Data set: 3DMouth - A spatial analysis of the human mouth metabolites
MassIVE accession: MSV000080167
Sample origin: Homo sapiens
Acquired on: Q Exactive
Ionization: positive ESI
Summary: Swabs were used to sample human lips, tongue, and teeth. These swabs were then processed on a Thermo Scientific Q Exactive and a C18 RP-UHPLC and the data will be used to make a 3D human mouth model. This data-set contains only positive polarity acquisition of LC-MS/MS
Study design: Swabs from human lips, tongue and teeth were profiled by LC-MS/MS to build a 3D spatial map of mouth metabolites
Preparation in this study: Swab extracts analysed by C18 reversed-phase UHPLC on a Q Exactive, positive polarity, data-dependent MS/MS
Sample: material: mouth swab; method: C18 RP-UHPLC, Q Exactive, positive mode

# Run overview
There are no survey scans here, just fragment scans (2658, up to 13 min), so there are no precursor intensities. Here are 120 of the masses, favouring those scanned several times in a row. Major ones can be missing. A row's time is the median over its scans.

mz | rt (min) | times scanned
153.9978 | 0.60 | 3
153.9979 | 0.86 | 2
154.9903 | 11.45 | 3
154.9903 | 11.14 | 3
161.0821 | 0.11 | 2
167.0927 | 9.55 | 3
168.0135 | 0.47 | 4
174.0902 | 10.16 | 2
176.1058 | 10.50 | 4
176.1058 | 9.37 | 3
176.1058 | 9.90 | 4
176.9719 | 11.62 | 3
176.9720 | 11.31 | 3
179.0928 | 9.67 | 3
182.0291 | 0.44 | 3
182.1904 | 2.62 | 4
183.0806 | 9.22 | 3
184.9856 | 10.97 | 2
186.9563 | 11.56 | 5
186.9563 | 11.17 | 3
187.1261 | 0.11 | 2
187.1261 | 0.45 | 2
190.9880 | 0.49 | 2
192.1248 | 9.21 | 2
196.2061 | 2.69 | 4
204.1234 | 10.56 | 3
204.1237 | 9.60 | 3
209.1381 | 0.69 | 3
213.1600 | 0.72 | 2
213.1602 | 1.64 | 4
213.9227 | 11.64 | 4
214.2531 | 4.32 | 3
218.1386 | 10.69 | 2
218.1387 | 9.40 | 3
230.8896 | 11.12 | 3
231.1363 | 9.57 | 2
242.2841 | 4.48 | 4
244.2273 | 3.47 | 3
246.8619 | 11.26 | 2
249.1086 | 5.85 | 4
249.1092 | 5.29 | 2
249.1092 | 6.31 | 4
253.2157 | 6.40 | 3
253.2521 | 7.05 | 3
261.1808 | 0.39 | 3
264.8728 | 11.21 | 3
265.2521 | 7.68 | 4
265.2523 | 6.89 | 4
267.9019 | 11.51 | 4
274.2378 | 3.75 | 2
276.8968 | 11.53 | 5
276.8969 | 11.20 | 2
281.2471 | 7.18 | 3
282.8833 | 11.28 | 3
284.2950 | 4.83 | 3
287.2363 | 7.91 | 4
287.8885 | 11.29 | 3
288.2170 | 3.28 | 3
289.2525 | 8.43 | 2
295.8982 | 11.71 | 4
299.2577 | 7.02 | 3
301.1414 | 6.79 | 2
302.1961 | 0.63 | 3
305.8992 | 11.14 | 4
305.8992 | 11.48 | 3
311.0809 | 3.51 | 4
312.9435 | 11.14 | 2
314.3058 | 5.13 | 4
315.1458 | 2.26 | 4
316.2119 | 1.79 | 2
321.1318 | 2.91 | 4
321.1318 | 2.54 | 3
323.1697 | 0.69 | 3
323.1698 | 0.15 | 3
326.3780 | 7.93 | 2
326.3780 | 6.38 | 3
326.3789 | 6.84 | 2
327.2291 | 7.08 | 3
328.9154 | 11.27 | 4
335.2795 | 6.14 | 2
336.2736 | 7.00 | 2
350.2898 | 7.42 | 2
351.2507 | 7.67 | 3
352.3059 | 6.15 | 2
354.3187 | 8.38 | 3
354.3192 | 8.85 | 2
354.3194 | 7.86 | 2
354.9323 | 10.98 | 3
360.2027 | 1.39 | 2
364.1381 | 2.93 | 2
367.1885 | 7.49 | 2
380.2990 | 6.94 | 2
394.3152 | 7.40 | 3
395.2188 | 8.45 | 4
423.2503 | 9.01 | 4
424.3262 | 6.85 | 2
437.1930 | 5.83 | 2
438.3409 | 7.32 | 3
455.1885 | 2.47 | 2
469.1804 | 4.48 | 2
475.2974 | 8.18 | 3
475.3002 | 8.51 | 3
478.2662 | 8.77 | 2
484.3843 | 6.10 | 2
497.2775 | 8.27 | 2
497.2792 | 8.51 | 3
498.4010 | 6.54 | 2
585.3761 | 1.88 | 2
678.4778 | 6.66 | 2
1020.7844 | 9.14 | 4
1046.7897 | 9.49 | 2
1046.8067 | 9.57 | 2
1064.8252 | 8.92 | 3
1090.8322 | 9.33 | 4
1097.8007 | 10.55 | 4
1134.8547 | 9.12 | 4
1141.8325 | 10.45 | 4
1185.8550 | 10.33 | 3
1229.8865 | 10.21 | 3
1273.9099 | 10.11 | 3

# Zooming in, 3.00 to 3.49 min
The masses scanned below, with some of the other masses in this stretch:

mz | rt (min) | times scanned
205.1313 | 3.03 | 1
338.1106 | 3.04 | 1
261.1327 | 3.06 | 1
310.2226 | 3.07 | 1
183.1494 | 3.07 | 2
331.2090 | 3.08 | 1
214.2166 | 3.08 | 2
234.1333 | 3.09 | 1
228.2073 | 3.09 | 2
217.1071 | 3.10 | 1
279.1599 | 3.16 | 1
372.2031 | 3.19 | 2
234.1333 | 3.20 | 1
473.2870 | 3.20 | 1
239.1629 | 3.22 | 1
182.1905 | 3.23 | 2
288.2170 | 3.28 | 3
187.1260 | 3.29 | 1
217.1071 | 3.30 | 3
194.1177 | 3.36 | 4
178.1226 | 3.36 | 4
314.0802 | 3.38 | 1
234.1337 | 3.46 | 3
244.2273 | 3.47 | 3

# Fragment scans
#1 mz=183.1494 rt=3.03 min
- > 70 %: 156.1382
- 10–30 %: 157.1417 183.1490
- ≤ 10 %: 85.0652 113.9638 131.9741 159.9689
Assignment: Fragments: 156.1382 C9H18NO+, 85.0652 C5H9O+. Likely formula C10H18N2O ([M+H]+, ion C10H19N2O+).

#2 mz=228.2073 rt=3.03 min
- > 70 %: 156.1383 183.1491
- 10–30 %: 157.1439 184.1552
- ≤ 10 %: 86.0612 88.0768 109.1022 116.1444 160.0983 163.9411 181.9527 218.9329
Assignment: Fragments: 183.1491 C10H19N2O+, 156.1383 C9H18NO+, 116.1444 C7H18N+. Best ion formula, uncertain: C12H26N3O+.

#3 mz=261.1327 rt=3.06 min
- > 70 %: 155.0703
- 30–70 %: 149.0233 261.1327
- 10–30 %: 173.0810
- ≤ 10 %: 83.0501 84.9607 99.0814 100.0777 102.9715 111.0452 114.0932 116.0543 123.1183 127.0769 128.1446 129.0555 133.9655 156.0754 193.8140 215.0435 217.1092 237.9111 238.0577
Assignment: Probably not a sample metabolite as such: magnesium adduct ion, MgC12H19N3O2+.

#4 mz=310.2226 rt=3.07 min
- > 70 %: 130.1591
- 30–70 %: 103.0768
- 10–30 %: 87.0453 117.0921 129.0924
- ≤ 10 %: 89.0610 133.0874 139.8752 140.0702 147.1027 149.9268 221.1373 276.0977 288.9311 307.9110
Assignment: Composition C14H32NO6+; not identified further. A better scan would help confirm this.

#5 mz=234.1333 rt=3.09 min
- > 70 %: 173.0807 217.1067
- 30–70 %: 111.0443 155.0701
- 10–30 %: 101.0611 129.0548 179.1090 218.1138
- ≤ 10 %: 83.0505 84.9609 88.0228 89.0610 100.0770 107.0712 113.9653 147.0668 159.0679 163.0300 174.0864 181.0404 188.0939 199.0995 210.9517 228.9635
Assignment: Assigned ions: 217.1067 C10H17O5+, 173.0807 C8H13O4+, 155.0701 C8H11O3+, 111.0443 C6H7O2+. Composition C10H20NO5+; not identified further.

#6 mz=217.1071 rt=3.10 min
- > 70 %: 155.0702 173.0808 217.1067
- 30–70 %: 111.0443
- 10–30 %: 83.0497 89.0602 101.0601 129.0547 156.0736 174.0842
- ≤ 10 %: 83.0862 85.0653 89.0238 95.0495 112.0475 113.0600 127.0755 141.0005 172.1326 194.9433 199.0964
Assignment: Composition C10H17O5+; not identified further.

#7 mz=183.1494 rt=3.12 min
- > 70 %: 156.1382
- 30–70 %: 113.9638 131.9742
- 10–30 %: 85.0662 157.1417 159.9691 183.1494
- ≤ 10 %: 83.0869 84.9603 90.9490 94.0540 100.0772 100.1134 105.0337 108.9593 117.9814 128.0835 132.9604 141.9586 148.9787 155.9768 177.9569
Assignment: Best ion formula, uncertain: C10H19N2O+. A better scan would help confirm this.

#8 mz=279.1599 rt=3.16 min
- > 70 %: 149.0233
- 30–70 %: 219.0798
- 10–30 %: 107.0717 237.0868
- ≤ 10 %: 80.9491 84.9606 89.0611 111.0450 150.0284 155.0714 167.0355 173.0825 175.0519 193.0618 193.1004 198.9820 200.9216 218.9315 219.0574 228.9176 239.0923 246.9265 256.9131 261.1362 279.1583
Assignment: Fragment formulas: 173.0825 C8H13O4+, 167.0355 C8H7O4+, 149.0233 C8H5O3+, 107.0717 C4H11O3+. Likely formula C16H22O4 ([M+H]+, ion C16H23O4+). Class: Benzene and substituted derivatives.
Structure candidates for C16H22O4 [M+H]+, most likely first: Dibutyl phthalate, CCCCOC(=O)c1ccccc1C(=O)OCCCC (0.06); Diisobutyl phthalate, CC(C)COC(=O)c1ccccc1C(=O)OCC(C)C (0.06); not listed (0.88)

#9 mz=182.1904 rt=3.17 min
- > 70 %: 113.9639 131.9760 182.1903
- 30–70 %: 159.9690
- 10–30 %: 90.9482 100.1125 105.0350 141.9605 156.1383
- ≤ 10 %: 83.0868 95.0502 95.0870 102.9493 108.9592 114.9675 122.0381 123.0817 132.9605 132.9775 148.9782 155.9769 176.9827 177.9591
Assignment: Assigned product ions: 100.1125 C6H14N+, 83.0868 C6H11+. Composition C12H24N+; not identified further. Some main peaks are unassigned, so the spectrum may be mixed.

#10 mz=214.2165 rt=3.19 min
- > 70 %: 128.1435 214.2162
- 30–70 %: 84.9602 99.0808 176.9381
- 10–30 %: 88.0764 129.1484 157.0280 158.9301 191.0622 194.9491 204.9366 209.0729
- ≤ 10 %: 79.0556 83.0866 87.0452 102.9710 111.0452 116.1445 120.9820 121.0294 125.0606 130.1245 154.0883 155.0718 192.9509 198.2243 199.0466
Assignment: Assigned product ions: 128.1435 C8H18N+, 99.0808 C6H11O+. Likely formula C13H27NO ([M+H]+, ion C13H28NO+).

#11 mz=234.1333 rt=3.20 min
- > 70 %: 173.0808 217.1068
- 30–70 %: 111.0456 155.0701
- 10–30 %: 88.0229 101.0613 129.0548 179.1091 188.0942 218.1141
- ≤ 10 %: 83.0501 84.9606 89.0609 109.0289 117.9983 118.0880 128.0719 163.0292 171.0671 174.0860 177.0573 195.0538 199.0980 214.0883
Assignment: Fragments: 217.1068 C10H17O5+, 173.0808 C8H13O4+, 155.0701 C8H11O3+, 129.0548 C6H9O3+, 111.0456 C6H7O2+, 101.0613 C5H9O2+. Composition C10H20NO5+; not identified further.

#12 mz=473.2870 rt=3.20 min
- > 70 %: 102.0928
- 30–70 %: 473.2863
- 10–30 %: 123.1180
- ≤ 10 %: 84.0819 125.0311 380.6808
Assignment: Best ion formula, uncertain: C23H41N2O8+.

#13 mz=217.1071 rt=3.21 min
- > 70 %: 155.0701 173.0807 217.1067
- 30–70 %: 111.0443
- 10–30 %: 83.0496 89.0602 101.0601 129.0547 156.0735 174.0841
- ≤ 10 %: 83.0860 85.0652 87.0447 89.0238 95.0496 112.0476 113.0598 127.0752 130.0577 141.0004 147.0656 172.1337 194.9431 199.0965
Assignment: Composition C10H17O5+; not identified further.

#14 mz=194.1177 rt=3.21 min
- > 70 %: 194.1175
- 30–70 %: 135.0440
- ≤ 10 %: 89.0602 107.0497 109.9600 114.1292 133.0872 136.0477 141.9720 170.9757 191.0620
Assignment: Fragment formulas: 135.0440 C8H7O2+, 107.0497 C7H7O+. Composition C11H16NO2+; not identified further.

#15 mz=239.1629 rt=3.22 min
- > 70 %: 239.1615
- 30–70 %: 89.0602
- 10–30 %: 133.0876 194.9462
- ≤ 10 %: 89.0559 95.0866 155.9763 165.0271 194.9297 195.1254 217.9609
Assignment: Best ion formula, uncertain: C14H23O3+. A better scan would help confirm this.

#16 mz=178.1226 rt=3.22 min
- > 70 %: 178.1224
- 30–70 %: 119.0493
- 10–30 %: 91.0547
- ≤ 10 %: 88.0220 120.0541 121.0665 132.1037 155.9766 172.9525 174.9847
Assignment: Fragments: 121.0665 C8H9O+, 119.0493 C8H7O+, 91.0547 C7H7+. Composition C11H16NO+; not identified further.

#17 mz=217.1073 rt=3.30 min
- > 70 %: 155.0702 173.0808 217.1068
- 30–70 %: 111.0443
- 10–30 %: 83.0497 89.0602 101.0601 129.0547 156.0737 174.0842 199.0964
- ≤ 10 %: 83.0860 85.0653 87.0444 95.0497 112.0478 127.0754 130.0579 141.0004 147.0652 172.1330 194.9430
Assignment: Peaks explained: 173.0808 C8H13O4+, 155.0702 C8H11O3+, 129.0547 C6H9O3+, 111.0443 C6H7O2+. Composition C10H17O5+; not identified further.

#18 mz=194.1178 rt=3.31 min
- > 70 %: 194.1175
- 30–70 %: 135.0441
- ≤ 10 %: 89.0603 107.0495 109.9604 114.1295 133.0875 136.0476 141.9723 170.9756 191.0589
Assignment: Fragments: 135.0441 C8H7O2+, 107.0495 C7H7O+. Composition C11H16NO2+; not identified further.

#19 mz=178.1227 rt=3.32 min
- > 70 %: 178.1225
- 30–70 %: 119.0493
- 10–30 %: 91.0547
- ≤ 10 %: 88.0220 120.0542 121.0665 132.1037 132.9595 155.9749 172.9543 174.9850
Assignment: Peaks explained: 121.0665 C8H9O+, 119.0493 C8H7O+, 91.0547 C7H7+. Composition C11H16NO+; not identified further.

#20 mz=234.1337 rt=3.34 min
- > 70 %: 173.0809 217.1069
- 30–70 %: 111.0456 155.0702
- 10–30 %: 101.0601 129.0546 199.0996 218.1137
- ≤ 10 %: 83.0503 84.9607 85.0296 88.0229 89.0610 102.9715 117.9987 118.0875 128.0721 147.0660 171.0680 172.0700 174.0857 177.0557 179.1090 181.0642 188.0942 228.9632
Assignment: Assigned ions: 217.1069 C10H17O5+, 173.0809 C8H13O4+. Composition C10H20NO5+; not identified further.

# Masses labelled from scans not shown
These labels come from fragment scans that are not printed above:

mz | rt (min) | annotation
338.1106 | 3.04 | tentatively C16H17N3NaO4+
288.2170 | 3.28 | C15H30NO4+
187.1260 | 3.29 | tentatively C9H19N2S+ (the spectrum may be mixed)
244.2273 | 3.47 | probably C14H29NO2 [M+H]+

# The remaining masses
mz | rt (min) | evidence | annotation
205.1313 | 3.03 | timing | probably [M+Na]+ of the molecule that gives 183.1494 (C10H18N2O)
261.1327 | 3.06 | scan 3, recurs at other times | probably a magnesium adduct ion (perhaps background, or a peak's tail)
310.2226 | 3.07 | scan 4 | probably C14H32NO6+
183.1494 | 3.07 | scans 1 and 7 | probably C10H18N2O [M+H]+
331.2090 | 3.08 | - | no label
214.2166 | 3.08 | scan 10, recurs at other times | probably C13H27NO [M+H]+ (perhaps background, or a peak's tail)
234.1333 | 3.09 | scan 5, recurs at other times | C10H20NO5+ (perhaps background, or a peak's tail)
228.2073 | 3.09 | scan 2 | tentatively C12H26N3O+
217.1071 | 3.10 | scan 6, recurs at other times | C10H17O5+ (perhaps background, or a peak's tail)
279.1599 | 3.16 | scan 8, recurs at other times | probably C16H22O4 [M+H]+ (perhaps background, or a peak's tail)
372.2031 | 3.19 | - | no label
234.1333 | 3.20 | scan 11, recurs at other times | C10H20NO5+ (perhaps background, or a peak's tail)
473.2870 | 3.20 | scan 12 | tentatively C23H41N2O8+
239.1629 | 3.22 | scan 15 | tentatively C14H23O3+
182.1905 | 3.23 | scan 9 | probably C12H24N+ (the spectrum may be mixed)
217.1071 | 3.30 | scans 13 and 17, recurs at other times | C10H17O5+ (perhaps background, or a peak's tail)
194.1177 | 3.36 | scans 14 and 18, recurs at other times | C11H16NO2+ (perhaps background, or a peak's tail)
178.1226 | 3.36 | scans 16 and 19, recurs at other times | C11H16NO+ (perhaps background, or a peak's tail)
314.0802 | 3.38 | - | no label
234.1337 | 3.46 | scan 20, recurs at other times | C10H20NO5+ (perhaps background, or a peak's tail)

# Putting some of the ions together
- At 3.07 min, 2 masses probably come from one molecule, C10H18N2O: 183.1494 [M+H]+ and 205.1313 [M+Na]+.